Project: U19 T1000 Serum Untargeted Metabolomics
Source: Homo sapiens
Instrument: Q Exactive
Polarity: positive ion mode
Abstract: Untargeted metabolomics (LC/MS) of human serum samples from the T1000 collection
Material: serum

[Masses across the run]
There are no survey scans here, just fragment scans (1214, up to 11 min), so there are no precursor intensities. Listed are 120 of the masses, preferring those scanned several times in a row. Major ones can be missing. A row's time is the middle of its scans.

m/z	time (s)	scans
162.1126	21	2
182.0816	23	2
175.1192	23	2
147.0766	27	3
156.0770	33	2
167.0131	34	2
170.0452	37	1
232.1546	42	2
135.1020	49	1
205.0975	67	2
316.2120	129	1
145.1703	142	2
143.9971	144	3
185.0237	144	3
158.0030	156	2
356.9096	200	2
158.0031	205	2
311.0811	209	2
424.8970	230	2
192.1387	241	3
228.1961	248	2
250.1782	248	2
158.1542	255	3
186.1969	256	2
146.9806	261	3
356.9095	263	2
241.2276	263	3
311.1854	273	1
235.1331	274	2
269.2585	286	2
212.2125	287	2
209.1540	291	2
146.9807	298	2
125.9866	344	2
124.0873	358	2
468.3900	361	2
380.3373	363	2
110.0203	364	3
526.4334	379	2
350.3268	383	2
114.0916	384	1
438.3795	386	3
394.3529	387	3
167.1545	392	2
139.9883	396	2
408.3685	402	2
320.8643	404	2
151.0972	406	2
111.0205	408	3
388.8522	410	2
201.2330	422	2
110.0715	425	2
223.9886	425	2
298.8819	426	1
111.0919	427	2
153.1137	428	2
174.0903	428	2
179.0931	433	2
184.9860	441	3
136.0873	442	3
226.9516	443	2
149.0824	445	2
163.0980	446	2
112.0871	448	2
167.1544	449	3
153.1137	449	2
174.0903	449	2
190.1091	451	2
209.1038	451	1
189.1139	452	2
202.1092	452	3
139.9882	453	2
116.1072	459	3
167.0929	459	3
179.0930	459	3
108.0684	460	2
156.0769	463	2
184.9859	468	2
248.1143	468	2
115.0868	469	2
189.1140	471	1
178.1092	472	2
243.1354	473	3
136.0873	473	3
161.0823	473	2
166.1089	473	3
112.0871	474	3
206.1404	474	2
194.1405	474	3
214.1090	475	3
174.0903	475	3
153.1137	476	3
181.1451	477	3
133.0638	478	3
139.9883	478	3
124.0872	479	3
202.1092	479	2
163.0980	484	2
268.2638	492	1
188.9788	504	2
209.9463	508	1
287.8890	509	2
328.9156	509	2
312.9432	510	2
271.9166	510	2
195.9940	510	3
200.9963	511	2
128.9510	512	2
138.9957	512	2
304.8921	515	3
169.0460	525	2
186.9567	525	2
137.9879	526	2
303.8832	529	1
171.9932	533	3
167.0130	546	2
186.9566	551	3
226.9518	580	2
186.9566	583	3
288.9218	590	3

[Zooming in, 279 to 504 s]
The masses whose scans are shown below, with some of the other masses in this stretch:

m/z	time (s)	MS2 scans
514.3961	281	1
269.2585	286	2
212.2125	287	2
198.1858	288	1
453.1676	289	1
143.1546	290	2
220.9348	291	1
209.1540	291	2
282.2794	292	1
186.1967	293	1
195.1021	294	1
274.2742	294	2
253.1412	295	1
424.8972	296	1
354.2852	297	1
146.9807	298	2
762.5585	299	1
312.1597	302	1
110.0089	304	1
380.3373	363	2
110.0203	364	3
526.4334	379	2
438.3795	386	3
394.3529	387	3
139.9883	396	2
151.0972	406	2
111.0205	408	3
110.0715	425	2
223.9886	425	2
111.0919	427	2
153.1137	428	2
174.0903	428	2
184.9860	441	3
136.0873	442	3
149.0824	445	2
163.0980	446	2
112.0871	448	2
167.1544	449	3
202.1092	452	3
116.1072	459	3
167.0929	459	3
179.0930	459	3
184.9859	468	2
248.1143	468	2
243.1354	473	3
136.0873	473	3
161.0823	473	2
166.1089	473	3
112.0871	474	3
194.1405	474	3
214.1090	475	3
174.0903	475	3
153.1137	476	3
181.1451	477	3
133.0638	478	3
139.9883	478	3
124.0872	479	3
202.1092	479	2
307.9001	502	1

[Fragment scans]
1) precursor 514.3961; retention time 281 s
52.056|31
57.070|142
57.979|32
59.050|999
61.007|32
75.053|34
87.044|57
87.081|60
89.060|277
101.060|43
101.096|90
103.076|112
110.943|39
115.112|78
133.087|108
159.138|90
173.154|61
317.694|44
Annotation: Tentative composition C25H56NO9+.
Annotated peaks: 173.154 C10H21O2+; 159.138 C9H19O2+; 133.087 C6H13O3+; 115.112 C7H15O+; 103.076 C5H11O2+; 101.096 C6H13O+; 101.060 C5H9O2+; 89.060 C4H9O2+; 87.081 C5H11O+; 87.044 C4H7O2+; 59.050 C3H7O+; 57.070 C4H9+

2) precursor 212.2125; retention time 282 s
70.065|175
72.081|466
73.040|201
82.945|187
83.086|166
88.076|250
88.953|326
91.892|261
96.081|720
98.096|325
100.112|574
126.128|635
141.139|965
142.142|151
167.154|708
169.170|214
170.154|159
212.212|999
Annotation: Ion C12H26N3+, likely [M+H]+ of C12H25N3; structure open.
Annotated peaks: 212.212 precursor; 169.170 C10H21N2+ loss of C2H5N; 167.154 C10H19N2+ loss of C2H7N; 141.139 C8H17N2+ loss of C4H9N; 126.128 C8H16N+ loss of C4H10N2; 100.112 C6H14N+; 98.096 C6H12N+; 96.081 C6H10N+; 83.086 C6H11+; 72.081 C4H10N+; 70.065 C4H8N+

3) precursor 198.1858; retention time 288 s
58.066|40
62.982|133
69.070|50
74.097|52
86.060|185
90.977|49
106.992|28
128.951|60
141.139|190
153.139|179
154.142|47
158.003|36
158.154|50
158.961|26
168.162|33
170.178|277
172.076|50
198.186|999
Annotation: Tentative composition C12H24NO+. The call may need more than this one scan.

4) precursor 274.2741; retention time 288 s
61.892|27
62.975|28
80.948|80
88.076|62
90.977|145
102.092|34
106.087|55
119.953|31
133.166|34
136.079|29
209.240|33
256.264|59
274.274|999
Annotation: Ion formula C16H36NO2+; adduct and structure open.

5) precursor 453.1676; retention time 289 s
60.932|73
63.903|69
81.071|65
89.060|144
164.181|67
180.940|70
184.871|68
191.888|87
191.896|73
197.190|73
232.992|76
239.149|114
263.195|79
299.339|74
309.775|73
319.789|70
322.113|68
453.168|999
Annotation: Tentative composition C24H30KO6+. This scan alone may not settle the call.

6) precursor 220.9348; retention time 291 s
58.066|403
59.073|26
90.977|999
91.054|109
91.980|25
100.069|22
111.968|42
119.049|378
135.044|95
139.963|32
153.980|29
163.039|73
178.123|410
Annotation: No annotation.

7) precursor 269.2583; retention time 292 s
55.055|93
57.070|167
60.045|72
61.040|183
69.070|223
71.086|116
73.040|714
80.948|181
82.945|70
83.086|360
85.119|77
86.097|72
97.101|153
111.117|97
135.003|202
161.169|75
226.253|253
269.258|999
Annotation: Ion C16H33N2O+, likely [M+H]+ of C16H32N2O; structure open.
Annotated peaks: 269.258 precursor; 226.253 C15H32N+ loss of HNCO; 111.117 C8H15+; 97.101 C7H13+; 86.097 C5H12N+; 83.086 C6H11+; 73.040 C2H5N2O+; 71.086 C5H11+; 69.070 C5H9+; 60.045 C2H6NO+; 57.070 C4H9+; 55.055 C4H7+

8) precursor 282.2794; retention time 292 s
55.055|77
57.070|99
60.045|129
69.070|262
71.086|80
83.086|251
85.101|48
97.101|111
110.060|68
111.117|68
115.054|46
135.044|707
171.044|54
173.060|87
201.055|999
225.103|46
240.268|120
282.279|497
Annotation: Ion formula C18H36NO+; adduct and structure open. Much of the strong signal is not assigned to this ion.

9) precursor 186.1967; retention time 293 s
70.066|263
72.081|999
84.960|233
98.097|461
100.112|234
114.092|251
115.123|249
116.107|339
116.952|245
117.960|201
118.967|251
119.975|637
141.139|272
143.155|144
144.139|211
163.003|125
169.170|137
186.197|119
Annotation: Ion C10H24N3+, likely [M+H]+ of C10H23N3; structure open.
Annotated peaks: 186.197 precursor; 169.170 C10H21N2+ loss of NH3; 143.155 C8H19N2+ loss of C2H5N; 141.139 C8H17N2+ loss of C2H7N; 115.123 C6H15N2+ loss of C4H9N; 100.112 C6H14N+ loss of C4H10N2; 98.097 C6H12N+ loss of C4H12N2; 72.081 C4H10N+; 70.066 C4H8N+

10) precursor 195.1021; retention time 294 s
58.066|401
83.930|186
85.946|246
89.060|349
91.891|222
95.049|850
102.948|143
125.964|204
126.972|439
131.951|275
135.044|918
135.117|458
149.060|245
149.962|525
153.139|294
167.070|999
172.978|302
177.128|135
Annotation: Ion C11H15O3+, likely [M+H]+ of C11H14O3; structure open.

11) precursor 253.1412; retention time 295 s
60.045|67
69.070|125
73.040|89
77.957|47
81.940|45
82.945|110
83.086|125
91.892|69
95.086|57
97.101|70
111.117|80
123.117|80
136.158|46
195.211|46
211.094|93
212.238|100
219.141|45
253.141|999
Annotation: Tentative composition C12H22NaO4+. This scan alone may not settle the call.

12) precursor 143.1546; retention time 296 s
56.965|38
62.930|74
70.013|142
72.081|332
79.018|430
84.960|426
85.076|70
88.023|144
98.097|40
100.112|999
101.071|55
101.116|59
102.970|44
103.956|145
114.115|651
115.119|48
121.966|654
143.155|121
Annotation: Ion C8H19N2+, likely [M+H]+ of C8H18N2; structure open.
Annotated peaks: 143.155 precursor; 100.112 C6H14N+ loss of C2H5N; 98.097 C6H12N+ loss of C2H7N; 85.076 C4H9N2+ loss of C4H10; 72.081 C4H10N+ loss of C4H9N

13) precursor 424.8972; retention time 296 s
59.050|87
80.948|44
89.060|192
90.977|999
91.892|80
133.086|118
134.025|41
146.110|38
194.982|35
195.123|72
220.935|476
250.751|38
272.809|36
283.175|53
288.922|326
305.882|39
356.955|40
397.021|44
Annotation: Fragments with one fitting formula: 133.086 C6H13O3+, 89.060 C4H9O2+, 59.050 C3H7O+.

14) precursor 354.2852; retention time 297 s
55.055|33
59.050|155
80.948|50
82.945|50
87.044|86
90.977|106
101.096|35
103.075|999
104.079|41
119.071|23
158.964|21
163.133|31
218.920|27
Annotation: [M+NH4]+ of C17H36O6; best candidate, uncertain: CCCCOCCOCCOCOCCOCCOCCCC.
Candidates for C17H36O6 [M+NH4]+, with the chance of each: CCCCOCCOCCOCOCCOCCOCCCC (60%); other (40%)
Annotated peaks: 103.075 C5H11O2+; 87.044 C4H7O2+; 59.050 C3H7O+

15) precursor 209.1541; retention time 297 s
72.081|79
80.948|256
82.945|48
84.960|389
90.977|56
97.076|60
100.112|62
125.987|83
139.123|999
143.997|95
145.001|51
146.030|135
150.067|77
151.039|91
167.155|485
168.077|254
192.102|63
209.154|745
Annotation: Tentative composition C13H21O2+. The call may need more than this one scan. Much of the strong signal is not assigned to this ion.

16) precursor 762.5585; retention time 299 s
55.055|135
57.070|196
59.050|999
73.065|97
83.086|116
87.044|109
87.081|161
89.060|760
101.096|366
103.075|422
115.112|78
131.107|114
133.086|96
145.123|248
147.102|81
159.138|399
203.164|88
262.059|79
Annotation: Tentative composition C37H80NO14+.
Annotated peaks: 203.164 C11H23O3+; 159.138 C9H19O2+; 147.102 C7H15O3+; 145.123 C8H17O2+; 133.086 C6H13O3+; 131.107 C7H15O2+; 115.112 C7H15O+; 103.075 C5H11O2+; 101.096 C6H13O+; 89.060 C4H9O2+; 87.081 C5H11O+; 87.044 C4H7O2+; 83.086 C6H11+; 73.065 C4H9O+; 59.050 C3H7O+; 57.070 C4H9+; 55.055 C4H7+

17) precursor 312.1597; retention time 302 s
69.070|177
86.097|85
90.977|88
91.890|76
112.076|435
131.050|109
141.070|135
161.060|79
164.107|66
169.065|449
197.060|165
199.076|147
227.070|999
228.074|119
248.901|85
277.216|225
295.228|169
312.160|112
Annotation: [M+H]+ of C19H21NO3; best candidate, uncertain: Piperettine, O=C(C=CC=CC=Cc1ccc2c(c1)OCO2)N1CCCCC1. Class: Benzodioxoles.
Candidates for C19H21NO3 [M+H]+, with the chance of each: Piperettine, O=C(C=CC=CC=Cc1ccc2c(c1)OCO2)N1CCCCC1 (70%); other (30%)
Annotated peaks: 312.160 precursor; 227.070 C14H11O3+ loss of C5H11N; 199.076 C13H11O2+; 197.060 C13H9O2+; 169.065 C12H9O+; 164.107 C10H14NO+; 161.060 C10H9O2+; 141.070 C11H9+; 131.050 C9H7O+; 112.076 C6H10NO+; 86.097 C5H12N+; 69.070 C5H9+

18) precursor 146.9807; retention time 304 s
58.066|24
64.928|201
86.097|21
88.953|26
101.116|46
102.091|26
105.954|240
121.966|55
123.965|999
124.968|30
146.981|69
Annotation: Reads as inorganic or metal-containing ion.

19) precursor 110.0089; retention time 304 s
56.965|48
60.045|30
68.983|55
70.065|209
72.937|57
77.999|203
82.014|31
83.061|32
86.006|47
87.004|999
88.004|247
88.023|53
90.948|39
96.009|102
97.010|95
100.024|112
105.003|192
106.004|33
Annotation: Likely magnesium adduct ion: MgC3H4NO2+.

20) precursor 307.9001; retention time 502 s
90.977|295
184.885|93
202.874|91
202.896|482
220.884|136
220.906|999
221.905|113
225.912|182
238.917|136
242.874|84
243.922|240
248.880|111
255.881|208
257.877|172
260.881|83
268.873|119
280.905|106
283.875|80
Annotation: Reads as inorganic or metal-containing ion.

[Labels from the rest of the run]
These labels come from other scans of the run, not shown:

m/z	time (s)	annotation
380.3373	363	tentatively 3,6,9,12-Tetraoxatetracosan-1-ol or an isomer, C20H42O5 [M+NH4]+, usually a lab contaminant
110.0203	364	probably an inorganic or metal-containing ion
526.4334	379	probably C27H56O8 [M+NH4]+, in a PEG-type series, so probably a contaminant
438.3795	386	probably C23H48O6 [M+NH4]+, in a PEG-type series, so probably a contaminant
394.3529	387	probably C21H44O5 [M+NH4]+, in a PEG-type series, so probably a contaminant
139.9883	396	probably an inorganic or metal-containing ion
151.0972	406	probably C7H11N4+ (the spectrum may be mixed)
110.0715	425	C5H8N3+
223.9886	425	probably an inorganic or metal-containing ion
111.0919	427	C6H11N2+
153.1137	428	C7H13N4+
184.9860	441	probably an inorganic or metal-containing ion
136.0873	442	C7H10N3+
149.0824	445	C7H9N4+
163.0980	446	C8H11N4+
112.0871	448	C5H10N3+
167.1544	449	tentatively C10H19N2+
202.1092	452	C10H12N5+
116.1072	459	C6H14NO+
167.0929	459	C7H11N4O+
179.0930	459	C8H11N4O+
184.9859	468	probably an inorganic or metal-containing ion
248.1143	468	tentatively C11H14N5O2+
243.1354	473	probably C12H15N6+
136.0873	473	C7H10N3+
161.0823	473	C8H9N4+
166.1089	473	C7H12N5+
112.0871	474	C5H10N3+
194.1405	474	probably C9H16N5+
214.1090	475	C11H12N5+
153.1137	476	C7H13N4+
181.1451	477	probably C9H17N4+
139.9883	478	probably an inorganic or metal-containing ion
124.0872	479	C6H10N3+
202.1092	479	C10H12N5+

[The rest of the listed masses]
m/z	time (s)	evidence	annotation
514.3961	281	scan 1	tentatively C25H56NO9+
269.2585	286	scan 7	probably C16H32N2O [M+H]+
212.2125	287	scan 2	probably C12H25N3 [M+H]+
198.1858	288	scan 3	tentatively C12H24NO+
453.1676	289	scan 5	tentatively C24H30KO6+
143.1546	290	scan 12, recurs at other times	probably C8H18N2 [M+H]+ (perhaps background, or a peak's tail)
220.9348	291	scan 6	no label
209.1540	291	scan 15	tentatively C13H21O2+ (the spectrum may be mixed)
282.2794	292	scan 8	probably C18H36NO+ (the spectrum may be mixed)
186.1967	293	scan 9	probably C10H23N3 [M+H]+
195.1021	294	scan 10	probably C11H14O3 [M+H]+
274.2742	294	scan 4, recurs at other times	probably C16H36NO2+ (perhaps background, or a peak's tail)
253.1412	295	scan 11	tentatively C12H22NaO4+
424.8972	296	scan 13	no label
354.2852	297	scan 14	tentatively CCCCOCCOCCOCOCCOCCOCCCC, C17H36O6 [M+NH4]+, usually a lab contaminant
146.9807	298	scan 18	probably an inorganic or metal-containing ion
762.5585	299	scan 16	tentatively C37H80NO14+
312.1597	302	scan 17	tentatively Piperettine, C19H21NO3 [M+H]+
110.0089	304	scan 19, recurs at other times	probably a magnesium adduct ion (perhaps background, or a peak's tail)
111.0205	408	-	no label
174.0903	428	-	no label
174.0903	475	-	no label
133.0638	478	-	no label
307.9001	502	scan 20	probably an inorganic or metal-containing ion